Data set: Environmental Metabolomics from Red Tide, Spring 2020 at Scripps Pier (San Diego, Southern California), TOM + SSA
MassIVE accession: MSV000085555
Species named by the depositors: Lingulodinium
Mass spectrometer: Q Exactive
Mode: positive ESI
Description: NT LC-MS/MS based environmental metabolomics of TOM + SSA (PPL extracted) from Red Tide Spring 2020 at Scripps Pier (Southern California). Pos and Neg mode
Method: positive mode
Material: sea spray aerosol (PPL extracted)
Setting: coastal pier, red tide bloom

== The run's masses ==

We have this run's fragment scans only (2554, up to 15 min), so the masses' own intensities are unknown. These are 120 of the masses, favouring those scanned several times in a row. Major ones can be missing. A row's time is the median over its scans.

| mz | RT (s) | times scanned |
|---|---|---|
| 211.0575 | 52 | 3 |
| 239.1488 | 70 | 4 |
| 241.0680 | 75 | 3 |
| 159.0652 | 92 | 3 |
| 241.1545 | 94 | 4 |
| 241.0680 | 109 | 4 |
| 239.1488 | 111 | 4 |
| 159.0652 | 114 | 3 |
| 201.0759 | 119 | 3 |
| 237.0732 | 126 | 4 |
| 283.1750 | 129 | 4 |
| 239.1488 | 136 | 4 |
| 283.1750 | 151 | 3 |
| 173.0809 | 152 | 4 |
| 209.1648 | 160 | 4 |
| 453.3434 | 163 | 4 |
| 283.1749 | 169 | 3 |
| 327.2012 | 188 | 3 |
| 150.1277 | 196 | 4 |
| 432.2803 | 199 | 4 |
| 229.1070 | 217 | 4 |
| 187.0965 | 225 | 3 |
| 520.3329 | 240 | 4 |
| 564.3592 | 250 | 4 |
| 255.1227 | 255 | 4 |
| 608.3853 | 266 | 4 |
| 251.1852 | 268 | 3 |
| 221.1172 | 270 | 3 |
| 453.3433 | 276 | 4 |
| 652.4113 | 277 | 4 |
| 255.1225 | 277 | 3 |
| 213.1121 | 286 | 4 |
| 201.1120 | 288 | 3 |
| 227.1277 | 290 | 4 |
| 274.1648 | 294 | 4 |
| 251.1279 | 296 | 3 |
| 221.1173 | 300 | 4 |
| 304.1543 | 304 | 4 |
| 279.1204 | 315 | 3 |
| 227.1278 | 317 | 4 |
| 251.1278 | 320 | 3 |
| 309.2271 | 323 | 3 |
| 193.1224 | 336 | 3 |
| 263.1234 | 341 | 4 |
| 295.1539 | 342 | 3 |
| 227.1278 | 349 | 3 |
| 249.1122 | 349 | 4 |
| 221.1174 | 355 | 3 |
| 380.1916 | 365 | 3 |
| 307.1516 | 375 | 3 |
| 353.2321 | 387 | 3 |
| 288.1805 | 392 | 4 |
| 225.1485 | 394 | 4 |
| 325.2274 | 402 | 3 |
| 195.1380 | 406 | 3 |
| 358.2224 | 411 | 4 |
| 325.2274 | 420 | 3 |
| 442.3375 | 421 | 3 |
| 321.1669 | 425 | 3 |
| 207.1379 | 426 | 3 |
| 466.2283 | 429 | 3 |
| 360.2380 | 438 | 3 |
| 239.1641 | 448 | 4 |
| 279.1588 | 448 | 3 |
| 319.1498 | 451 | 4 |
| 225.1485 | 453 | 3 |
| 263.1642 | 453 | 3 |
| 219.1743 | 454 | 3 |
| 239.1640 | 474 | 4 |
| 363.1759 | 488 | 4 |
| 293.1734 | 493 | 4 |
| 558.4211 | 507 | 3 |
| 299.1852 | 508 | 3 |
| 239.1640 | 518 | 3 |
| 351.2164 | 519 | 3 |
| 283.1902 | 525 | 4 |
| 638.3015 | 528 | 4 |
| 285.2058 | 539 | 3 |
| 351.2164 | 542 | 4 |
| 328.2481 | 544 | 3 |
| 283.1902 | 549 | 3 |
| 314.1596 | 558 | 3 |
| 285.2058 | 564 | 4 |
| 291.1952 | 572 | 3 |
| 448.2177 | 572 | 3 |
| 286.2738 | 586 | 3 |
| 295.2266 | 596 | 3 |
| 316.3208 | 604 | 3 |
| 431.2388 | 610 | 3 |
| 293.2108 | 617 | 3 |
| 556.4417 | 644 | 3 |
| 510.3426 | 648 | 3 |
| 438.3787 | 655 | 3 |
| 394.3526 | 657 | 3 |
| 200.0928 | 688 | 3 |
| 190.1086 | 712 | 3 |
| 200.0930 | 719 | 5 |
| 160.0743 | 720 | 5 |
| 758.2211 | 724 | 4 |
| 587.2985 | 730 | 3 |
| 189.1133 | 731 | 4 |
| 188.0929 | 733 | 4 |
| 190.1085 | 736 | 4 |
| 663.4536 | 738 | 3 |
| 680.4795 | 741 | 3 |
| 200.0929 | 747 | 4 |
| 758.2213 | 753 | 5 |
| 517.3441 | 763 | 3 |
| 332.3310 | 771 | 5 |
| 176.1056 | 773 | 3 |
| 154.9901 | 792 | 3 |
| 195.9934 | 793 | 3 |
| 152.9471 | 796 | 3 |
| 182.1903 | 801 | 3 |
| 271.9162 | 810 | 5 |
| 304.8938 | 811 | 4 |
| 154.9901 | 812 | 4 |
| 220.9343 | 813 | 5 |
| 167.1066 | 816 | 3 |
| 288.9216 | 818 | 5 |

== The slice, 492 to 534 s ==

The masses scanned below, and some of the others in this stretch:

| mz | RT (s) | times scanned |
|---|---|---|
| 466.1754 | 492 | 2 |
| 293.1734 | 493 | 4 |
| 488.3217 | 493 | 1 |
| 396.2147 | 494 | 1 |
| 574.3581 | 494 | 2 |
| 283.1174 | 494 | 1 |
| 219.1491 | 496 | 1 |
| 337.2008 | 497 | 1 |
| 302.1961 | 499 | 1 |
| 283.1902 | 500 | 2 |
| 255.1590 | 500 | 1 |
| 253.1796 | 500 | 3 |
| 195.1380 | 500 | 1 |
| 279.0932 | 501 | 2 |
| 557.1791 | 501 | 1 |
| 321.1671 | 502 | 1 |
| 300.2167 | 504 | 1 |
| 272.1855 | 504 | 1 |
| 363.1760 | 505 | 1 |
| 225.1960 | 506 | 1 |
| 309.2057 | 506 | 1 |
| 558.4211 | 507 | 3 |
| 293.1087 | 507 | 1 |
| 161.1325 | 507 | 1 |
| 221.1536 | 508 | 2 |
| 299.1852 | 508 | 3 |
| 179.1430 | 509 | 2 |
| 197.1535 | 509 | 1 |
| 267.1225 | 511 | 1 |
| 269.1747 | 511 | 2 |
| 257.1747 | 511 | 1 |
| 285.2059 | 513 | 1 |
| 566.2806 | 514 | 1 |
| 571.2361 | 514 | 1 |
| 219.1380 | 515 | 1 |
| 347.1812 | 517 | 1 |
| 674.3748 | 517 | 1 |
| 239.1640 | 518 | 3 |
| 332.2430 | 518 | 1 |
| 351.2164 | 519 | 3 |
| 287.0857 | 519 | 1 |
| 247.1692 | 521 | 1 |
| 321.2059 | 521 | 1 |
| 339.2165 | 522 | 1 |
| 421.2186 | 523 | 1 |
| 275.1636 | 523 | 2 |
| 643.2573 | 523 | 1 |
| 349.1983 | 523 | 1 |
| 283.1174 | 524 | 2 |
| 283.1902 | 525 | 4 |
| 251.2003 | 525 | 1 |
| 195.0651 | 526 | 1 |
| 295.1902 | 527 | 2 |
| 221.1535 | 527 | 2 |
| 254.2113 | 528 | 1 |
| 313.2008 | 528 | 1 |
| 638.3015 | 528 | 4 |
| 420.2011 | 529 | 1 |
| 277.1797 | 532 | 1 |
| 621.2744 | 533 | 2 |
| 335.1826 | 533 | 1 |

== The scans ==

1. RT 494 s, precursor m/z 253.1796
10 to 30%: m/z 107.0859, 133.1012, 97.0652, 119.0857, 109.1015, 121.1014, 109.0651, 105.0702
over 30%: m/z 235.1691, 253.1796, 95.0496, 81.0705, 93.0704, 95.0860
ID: Composition C15H25O3+; not identified further.
Peaks:
253.1796 = C15H25O3+ precursor
235.1691 = C15H23O2+ loss of H2O
119.0857 = C9H11+
109.1015 = C8H13+
109.0651 = C7H9O+
107.0859 = C8H11+
105.0702 = C8H9+
97.0652 = C6H9O+
95.0860 = C7H11+
95.0496 = C6H7O+
93.0704 = C7H9+
81.0705 = C6H9+

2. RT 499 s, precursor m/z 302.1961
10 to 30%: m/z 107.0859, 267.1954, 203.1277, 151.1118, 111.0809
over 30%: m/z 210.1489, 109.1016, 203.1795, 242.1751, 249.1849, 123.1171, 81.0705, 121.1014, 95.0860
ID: Ion C15H28NO5+, likely [M+H]+ of C15H27NO5; structure open.
Peaks:
242.1751 = C13H24NO3+ loss of C2H4O2
210.1489 = C12H20NO2+ loss of C3H8O3
203.1277 = C10H19O4+ loss of C5H9NO
151.1118 = C10H15O+
123.1171 = C9H15+
111.0809 = C7H11O+
109.1016 = C8H13+
107.0859 = C8H11+
95.0860 = C7H11+
81.0705 = C6H9+

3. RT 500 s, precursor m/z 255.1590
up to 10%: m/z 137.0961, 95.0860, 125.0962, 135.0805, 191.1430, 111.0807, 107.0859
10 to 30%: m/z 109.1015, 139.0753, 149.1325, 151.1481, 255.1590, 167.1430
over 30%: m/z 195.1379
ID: Composition C14H23O4+; not identified further.
Peaks:
255.1590 = C14H23O4+ precursor
195.1379 = C12H19O2+ loss of C2H4O2
191.1430 = C13H19O+ loss of CH2O2 + H2O
167.1430 = C11H19O+ loss of C3H4O3
151.1481 = C11H19+
149.1325 = C11H17+
139.0753 = C8H11O2+
137.0961 = C9H13O+
125.0962 = C8H13O+
111.0807 = C7H11O+
109.1015 = C8H13+
107.0859 = C8H11+
95.0860 = C7H11+

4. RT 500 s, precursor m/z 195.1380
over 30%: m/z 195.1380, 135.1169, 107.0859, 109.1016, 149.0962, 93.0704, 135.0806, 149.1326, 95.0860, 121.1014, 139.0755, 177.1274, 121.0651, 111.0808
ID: Composition C12H19O2+; not identified further.
Peaks:
195.1380 = C12H19O2+ precursor
177.1274 = C12H17O+ loss of H2O
149.1326 = C11H17+ loss of CH2O2
139.0755 = C8H11O2+ loss of C4H8
135.1169 = C10H15+ loss of C2H4O2
121.0651 = C8H9O+ loss of C4H10O
111.0808 = C7H11O+ loss of C5H8O
109.1016 = C8H13+ loss of C4H6O2
107.0859 = C8H11+ loss of C4H8O2
95.0860 = C7H11+
93.0704 = C7H9+

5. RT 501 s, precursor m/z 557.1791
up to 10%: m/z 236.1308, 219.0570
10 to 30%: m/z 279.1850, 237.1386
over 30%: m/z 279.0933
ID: Tentative composition C36H31O2P2+. Another ion of the same compound would help confirm this.

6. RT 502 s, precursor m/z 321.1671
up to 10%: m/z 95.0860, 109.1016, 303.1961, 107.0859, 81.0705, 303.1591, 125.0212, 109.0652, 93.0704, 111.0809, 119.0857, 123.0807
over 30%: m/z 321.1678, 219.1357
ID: Ion C16H26NaO5+, likely [M+Na]+ of C16H26O5; structure open.
Peaks:
321.1678 = C16H26NaO5+ precursor
219.1357 = C12H20NaO2+
125.0212 = C4H6NaO3+
119.0857 = C9H11+
111.0809 = C7H11O+
109.1016 = C8H13+
109.0652 = C7H9O+
107.0859 = C8H11+
95.0860 = C7H11+
93.0704 = C7H9+
81.0705 = C6H9+

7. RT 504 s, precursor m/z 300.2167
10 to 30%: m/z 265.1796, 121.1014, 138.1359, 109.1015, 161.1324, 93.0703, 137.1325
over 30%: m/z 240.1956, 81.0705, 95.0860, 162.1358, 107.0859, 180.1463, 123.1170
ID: Composition C16H30NO4+; not identified further.
Peaks:
265.1796 = C16H25O3+ loss of H2O + NH3
240.1956 = C14H26NO2+ loss of C2H4O2
161.1324 = C12H17+
137.1325 = C10H17+
123.1170 = C9H15+
109.1015 = C8H13+
107.0859 = C8H11+
95.0860 = C7H11+
93.0703 = C7H9+
81.0705 = C6H9+

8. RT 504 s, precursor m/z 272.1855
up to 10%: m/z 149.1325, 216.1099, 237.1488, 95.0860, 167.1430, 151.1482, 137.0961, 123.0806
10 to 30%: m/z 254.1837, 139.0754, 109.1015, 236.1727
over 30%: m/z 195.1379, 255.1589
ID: Composition C14H26NO4+; not identified further.
Peaks:
255.1589 = C14H23O4+ loss of NH3
237.1488 = C14H21O3+ loss of H2O + NH3
195.1379 = C12H19O2+ loss of C2H7NO2
167.1430 = C11H19O+
151.1482 = C11H19+
149.1325 = C11H17+
139.0754 = C8H11O2+
137.0961 = C9H13O+
109.1015 = C8H13+
95.0860 = C7H11+

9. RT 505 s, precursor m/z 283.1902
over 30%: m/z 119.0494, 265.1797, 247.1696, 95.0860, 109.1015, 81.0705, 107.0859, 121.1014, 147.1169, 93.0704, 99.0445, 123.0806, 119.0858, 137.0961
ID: Ion C16H27O4+, likely [M+H]+ of C16H26O4; structure open.
Peaks:
265.1797 = C16H25O3+ loss of H2O
247.1696 = C16H23O2+ loss of 2 H2O
147.1169 = C11H15+
137.0961 = C9H13O+
119.0858 = C9H11+
119.0494 = C8H7O+
109.1015 = C8H13+
107.0859 = C8H11+
99.0445 = C5H7O2+
95.0860 = C7H11+
93.0704 = C7H9+
81.0705 = C6H9+

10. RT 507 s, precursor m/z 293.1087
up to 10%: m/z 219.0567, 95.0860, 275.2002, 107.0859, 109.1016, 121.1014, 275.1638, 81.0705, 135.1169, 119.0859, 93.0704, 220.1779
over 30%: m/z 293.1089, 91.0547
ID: Tentative composition C19H18OP+.

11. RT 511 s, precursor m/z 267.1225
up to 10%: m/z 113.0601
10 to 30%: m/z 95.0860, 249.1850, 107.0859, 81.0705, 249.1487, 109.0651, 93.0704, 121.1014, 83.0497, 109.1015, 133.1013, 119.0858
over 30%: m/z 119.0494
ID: Ion C14H19O5+, likely [M+H]+ of C14H18O5; structure open.
Peaks:
119.0858 = C9H11+
119.0494 = C8H7O+
113.0601 = C6H9O2+
109.1015 = C8H13+
109.0651 = C7H9O+
107.0859 = C8H11+
95.0860 = C7H11+
93.0704 = C7H9+
83.0497 = C5H7O+
81.0705 = C6H9+

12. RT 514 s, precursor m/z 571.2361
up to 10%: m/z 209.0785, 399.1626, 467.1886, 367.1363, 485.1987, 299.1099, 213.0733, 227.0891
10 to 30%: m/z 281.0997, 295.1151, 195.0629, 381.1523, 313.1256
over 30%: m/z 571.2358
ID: Ion C25H40NaO13+, likely [M+Na]+ of C25H40O13; structure open. Likely class: Carboxylic acids and derivatives.
Peaks:
571.2358 = C25H40NaO13+ precursor
485.1987 = C21H34NaO11+ loss of C4H6O2
467.1886 = C21H32NaO10+
399.1626 = C17H28NaO9+
381.1523 = C17H26NaO8+
367.1363 = C16H24NaO8+
313.1256 = C13H22NaO7+
299.1099 = C12H20NaO7+
295.1151 = C13H20NaO6+
281.0997 = C12H18NaO6+
227.0891 = C9H16NaO5+
213.0733 = C8H14NaO5+
209.0785 = C9H14NaO4+
195.0629 = C8H12NaO4+
Chance of each structure for C25H40O13 [M+Na]+:
0.08 COC(=O)CC(C)OC(=O)CC(C)OC(=O)CC(C)OC(=O)CC(C)OC(=O)CC(C)OC(=O)CC(C)O (in silico)
0.05 CCC(O)C(=O)OC(CC)C(=O)OC(CC)C(=O)OC(CC)C(=O)OC(CC)C(=O)OC(CC)C(=O)OC
0.87 not listed

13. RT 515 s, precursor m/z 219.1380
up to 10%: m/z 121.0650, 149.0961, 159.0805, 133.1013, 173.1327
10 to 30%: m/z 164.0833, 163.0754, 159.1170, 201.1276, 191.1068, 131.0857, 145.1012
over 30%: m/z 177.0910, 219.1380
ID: Composition C14H19O2+; not identified further.
Peaks:
219.1380 = C14H19O2+ precursor
201.1276 = C14H17O+ loss of H2O
191.1068 = C12H15O2+ loss of C2H4
177.0910 = C11H13O2+ loss of C3H6
173.1327 = C13H17+ loss of CH2O2
164.0833 = C10H12O2+•
163.0754 = C10H11O2+ loss of C4H8
159.1170 = C12H15+ loss of C2H4O2
159.0805 = C11H11O+ loss of C3H8O
145.1012 = C11H13+ loss of C3H6O2
131.0857 = C10H11+ loss of C4H8O2
121.0650 = C8H9O+ loss of C6H10O

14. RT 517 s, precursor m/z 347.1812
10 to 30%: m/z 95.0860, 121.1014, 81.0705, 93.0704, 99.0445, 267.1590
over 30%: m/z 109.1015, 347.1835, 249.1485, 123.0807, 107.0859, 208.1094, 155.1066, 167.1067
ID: By mass alone: 155.1066 C9H15O2+, 109.1015 C8H13+, 107.0859 C8H11+, 99.0445 C5H7O2+, 95.0860 C7H11+, 93.0704 C7H9+, 81.0705 C6H9+.

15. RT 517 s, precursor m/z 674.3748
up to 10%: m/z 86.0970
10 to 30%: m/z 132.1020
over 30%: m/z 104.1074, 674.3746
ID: Candidate ion formulas, none certain: C33H56NO13+ 0.82. If C33H56NO13+: peaks explained: 132.1020 C6H14NO2+, 104.1074 C5H14NO+, 86.0970 C5H12N+.

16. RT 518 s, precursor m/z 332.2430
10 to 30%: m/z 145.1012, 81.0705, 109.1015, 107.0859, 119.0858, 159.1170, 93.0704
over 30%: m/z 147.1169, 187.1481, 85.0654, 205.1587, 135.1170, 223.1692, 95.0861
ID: Tentative composition C17H34NO5+.
Peaks:
223.1692 = C14H23O2+
205.1587 = C14H21O+
187.1481 = C14H19+
159.1170 = C12H15+
147.1169 = C11H15+
145.1012 = C11H13+
135.1170 = C10H15+
119.0858 = C9H11+
109.1015 = C8H13+
107.0859 = C8H11+
95.0861 = C7H11+
93.0704 = C7H9+
85.0654 = C5H9O+
81.0705 = C6H9+
Chance of each structure for C17H30O5 [M+NH4]+:
0.14 CC(=O)OC1CCC(C)(O)C2C(O)C(C(C)CO)CCC12C
0.11 CC(=O)OCC(C)C1CCC2(C)C(O)CCC(C)(O)C2C1O
0.05 CC(=O)OC1C(C(C)CO)CC(O)C2(C)CCC(O)C(C)C12
0.70 not listed

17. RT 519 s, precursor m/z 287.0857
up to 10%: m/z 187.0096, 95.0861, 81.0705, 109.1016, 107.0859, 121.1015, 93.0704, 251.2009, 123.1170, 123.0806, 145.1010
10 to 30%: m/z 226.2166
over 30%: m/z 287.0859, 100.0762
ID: By mass alone: 107.0859 C8H11+, 100.0762 C5H10NO+, 95.0861 C7H11+, 93.0704 C7H9+, 81.0705 C6H9+.

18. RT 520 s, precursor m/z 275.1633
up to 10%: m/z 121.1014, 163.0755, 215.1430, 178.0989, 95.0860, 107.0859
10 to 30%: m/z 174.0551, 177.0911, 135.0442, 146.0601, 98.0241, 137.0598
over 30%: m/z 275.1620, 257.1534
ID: Losses from the precursor: H2O to 257.1534, C2H4O2 to 215.1430. By mass alone: 107.0859 C8H11+, 95.0860 C7H11+.

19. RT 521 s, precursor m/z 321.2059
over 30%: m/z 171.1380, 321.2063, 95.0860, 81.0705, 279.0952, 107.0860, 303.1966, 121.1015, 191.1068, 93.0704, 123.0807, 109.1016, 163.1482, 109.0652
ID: Composition C19H29O4+; not identified further.
Peaks:
321.2063 = C19H29O4+ precursor
303.1966 = C19H27O3+ loss of H2O
191.1068 = C12H15O2+
171.1380 = C10H19O2+
163.1482 = C12H19+
109.1016 = C8H13+
109.0652 = C7H9O+
107.0860 = C8H11+
95.0860 = C7H11+
93.0704 = C7H9+
81.0705 = C6H9+

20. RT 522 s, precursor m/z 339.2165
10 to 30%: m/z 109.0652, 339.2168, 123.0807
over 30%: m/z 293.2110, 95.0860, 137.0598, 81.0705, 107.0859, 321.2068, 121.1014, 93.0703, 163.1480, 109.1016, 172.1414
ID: Ion C19H31O5+, likely [M+H]+ of C19H30O5; structure open.
Peaks:
339.2168 = C19H31O5+ precursor
321.2068 = C19H29O4+ loss of H2O
293.2110 = C18H29O3+ loss of CH2O2
163.1480 = C12H19+
137.0598 = C8H9O2+
109.1016 = C8H13+
109.0652 = C7H9O+
107.0859 = C8H11+
95.0860 = C7H11+
93.0703 = C7H9+
81.0705 = C6H9+

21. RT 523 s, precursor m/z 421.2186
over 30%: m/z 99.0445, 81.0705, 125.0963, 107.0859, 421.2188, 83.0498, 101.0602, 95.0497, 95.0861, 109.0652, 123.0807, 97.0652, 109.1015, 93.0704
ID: Level 4: C21H34O7 | [M+Na]+.
Peaks:
421.2188 = C21H34NaO7+ precursor
125.0963 = C8H13O+
109.1015 = C8H13+
109.0652 = C7H9O+
107.0859 = C8H11+
101.0602 = C5H9O2+
99.0445 = C5H7O2+
97.0652 = C6H9O+
95.0861 = C7H11+
95.0497 = C6H7O+
93.0704 = C7H9+
83.0498 = C5H7O+
81.0705 = C6H9+

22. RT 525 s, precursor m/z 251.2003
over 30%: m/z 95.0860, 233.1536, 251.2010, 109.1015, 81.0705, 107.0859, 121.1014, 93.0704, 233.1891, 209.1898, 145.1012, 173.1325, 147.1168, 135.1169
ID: Composition C16H27O2+; not identified further.
Peaks:
251.2010 = C16H27O2+ precursor
209.1898 = C14H25O+ loss of C2H2O
173.1325 = C13H17+
147.1168 = C11H15+
135.1169 = C10H15+
109.1015 = C8H13+
107.0859 = C8H11+
95.0860 = C7H11+
93.0704 = C7H9+
81.0705 = C6H9+

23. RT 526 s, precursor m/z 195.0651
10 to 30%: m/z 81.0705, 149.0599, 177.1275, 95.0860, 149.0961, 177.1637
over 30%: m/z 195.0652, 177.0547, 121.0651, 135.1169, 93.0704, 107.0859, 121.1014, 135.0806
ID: Ion C10H11O4+, likely [M+H]+ of C10H10O4; structure open.
Peaks:
195.0652 = C10H11O4+ precursor
177.0547 = C10H9O3+ loss of H2O
149.0599 = C9H9O2+ loss of CH2O2
121.0651 = C8H9O+ loss of C2H2O3
107.0859 = C8H11+ loss of C2O4
95.0860 = C7H11+ loss of C3O4
93.0704 = C7H9+
81.0705 = C6H9+

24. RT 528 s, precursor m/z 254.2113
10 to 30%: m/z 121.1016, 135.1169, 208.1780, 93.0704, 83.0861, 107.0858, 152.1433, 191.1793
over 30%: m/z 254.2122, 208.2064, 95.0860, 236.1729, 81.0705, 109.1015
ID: Composition C15H28NO2+; not identified further.
Peaks:
254.2122 = C15H28NO2+ precursor
208.2064 = C14H26N+ loss of CH2O2
191.1793 = C14H23+ loss of CH5NO2
152.1433 = C10H18N+
135.1169 = C10H15+
109.1015 = C8H13+
107.0858 = C8H11+
95.0860 = C7H11+
93.0704 = C7H9+
83.0861 = C6H11+
81.0705 = C6H9+

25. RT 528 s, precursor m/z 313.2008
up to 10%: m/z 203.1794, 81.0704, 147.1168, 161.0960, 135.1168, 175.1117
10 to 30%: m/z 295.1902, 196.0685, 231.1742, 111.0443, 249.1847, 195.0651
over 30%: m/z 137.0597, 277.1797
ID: Composition C17H29O5+; not identified further.
Peaks:
295.1902 = C17H27O4+ loss of H2O
277.1797 = C17H25O3+ loss of 2 H2O
249.1847 = C16H25O2+ loss of CH2O2 + H2O
231.1742 = C16H23O+
203.1794 = C15H23+
161.0960 = C11H13O+
147.1168 = C11H15+
137.0597 = C8H9O2+
135.1168 = C10H15+
111.0443 = C6H7O2+
81.0704 = C6H9+

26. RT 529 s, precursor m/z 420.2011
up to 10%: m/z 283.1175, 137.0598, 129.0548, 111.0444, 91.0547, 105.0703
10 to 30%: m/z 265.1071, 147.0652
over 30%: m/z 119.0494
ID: Ion C22H30NO7+, likely [M+NH4]+ of C22H26O7; structure open. Likely class: Benzene and substituted derivatives.
Peaks:
283.1175 = C14H19O6+
265.1071 = C14H17O5+
147.0652 = C6H11O4+
137.0598 = C8H9O2+
129.0548 = C6H9O3+
119.0494 = C8H7O+

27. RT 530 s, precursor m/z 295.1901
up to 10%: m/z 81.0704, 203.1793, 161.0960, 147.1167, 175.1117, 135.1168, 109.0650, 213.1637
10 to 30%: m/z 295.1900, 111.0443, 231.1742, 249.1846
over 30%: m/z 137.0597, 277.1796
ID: Composition C17H27O4+; not identified further.
Peaks:
295.1900 = C17H27O4+ precursor
277.1796 = C17H25O3+ loss of H2O
249.1846 = C16H25O2+ loss of CH2O2
231.1742 = C16H23O+ loss of CH2O2 + H2O
213.1637 = C16H21+
203.1793 = C15H23+ loss of C2H4O4
175.1117 = C12H15O+
161.0960 = C11H13O+
147.1167 = C11H15+
137.0597 = C8H9O2+
135.1168 = C10H15+
111.0443 = C6H7O2+
109.0650 = C7H9O+
81.0704 = C6H9+

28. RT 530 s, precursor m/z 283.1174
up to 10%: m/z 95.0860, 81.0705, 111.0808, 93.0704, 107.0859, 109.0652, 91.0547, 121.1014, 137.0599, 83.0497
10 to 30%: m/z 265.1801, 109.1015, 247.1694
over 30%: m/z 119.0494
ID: Composition C14H19O6+; not identified further.
Peaks:
137.0599 = C8H9O2+
119.0494 = C8H7O+
111.0808 = C7H11O+
109.1015 = C8H13+
109.0652 = C7H9O+
107.0859 = C8H11+
95.0860 = C7H11+
93.0704 = C7H9+
91.0547 = C7H7+
83.0497 = C5H7O+
81.0705 = C6H9+

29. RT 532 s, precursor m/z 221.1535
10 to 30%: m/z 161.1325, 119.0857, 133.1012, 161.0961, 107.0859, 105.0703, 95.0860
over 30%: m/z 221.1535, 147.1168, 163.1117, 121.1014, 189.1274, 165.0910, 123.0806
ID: Composition C14H21O2+; not identified further.
Peaks:
221.1535 = C14H21O2+ precursor
189.1274 = C13H17O+ loss of CH4O
165.0910 = C10H13O2+ loss of C4H8
163.1117 = C11H15O+ loss of C3H6O
161.1325 = C12H17+ loss of C2H4O2
161.0961 = C11H13O+ loss of C3H8O
147.1168 = C11H15+ loss of C3H6O2
119.0857 = C9H11+
107.0859 = C8H11+
105.0703 = C8H9+
95.0860 = C7H11+

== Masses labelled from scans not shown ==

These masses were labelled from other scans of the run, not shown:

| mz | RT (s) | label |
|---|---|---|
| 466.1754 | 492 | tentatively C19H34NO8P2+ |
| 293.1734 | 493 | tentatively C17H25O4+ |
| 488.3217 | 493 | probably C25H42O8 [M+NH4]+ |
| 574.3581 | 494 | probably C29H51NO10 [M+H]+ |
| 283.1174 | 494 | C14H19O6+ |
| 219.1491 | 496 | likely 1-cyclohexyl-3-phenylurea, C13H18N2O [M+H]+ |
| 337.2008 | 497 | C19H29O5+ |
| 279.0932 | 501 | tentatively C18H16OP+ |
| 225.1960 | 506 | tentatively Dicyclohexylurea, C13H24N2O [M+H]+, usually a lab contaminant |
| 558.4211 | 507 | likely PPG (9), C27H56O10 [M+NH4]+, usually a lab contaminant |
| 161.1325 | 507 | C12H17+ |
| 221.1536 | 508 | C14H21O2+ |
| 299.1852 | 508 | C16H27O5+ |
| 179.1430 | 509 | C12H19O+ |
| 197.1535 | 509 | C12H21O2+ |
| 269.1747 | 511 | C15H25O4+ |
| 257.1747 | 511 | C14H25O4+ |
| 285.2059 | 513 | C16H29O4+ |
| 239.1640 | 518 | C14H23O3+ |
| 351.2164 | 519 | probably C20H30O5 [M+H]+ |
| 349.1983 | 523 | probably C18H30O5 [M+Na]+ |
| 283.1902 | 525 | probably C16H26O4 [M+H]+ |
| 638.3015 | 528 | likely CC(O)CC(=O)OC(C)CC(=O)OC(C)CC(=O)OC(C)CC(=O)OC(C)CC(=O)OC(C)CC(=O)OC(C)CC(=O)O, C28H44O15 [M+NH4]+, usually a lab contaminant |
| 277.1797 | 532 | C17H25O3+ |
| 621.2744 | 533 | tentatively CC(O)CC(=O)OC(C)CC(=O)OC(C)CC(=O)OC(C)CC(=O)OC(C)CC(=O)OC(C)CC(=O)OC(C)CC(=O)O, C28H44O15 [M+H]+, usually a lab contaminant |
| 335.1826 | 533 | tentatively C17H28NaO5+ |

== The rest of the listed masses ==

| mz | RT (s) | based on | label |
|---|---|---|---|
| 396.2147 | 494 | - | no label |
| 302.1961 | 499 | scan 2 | probably C15H27NO5 [M+H]+ |
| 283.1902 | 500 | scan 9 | probably C16H26O4 [M+H]+ |
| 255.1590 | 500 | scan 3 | C14H23O4+ |
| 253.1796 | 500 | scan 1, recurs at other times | C15H25O3+ (perhaps background, or a peak's tail) |
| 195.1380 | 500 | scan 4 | C12H19O2+ |
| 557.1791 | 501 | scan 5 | tentatively C36H31O2P2+ |
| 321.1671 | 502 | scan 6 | probably C16H26O5 [M+Na]+ |
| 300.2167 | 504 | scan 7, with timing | probably [M+NH4]+ of the molecule that gives 283.1902 (C16H26O4) |
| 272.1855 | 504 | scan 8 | C14H26NO4+ |
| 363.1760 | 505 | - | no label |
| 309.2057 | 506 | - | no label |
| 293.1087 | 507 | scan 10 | tentatively C19H18OP+ |
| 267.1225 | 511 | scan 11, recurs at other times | probably C14H18O5 [M+H]+ (perhaps background, or a peak's tail) |
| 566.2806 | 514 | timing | probably [M+NH4]+ of the molecule that gives 571.2361 (C25H40O13) |
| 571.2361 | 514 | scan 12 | probably C25H40O13 [M+Na]+ |
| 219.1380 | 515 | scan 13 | C14H19O2+ |
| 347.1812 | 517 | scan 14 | no label |
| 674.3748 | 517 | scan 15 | no label |
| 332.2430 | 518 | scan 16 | tentatively C17H34NO5+ |
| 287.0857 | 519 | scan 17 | no label |
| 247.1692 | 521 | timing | probably [M+H-2H2O]+ of the molecule that gives 283.1902 (C16H26O4) |
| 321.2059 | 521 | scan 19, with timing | probably [M+H-H2O]+ of the molecule that gives 339.2165 (C19H30O5) |
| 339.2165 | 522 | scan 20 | probably C19H30O5 [M+H]+ |
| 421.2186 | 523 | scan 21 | probably C21H34O7 [M+Na]+ |
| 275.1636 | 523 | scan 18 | no label |
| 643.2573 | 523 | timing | probably [M+Na]+ of the molecule that gives 638.3015 (C28H44O15), usually a lab contaminant |
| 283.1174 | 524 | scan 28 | C14H19O6+ |
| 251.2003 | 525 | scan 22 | C16H27O2+ |
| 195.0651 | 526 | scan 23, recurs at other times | probably C10H10O4 [M+H]+ (perhaps background, or a peak's tail) |
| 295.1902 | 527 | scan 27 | C17H27O4+ |
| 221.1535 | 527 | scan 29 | C14H21O2+ |
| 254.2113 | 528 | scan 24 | C15H28NO2+ |
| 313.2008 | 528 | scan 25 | C17H29O5+ |
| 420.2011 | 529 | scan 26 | probably C22H26O7 [M+NH4]+ |

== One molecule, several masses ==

- At 500 s, 2 masses probably come from one molecule, C16H26O4: 283.1902 [M+H]+ and 300.2167 [M+NH4]+.
- At 514 s, 2 masses probably come from one molecule, C25H40O13: 571.2361 [M+Na]+ and 566.2806 [M+NH4]+.
- At 522 s, 2 masses probably come from one molecule, C19H30O5: 339.2165 [M+H]+ and 321.2059 [M+H-H2O]+.
- At 525 s, 2 masses probably come from one molecule, C16H26O4: 283.1902 [M+H]+ and 247.1692 [M+H-2H2O]+.
- At 528 s, 2 masses probably come from one molecule, likely CC(O)CC(=O)OC(C)CC(=O)OC(C)CC(=O)OC(C)CC(=O)OC(C)CC(=O)OC(C)CC(=O)OC(C)CC(=O)O (C28H44O15), usually a lab contaminant: 638.3015 [M+NH4]+ and 643.2573 [M+Na]+.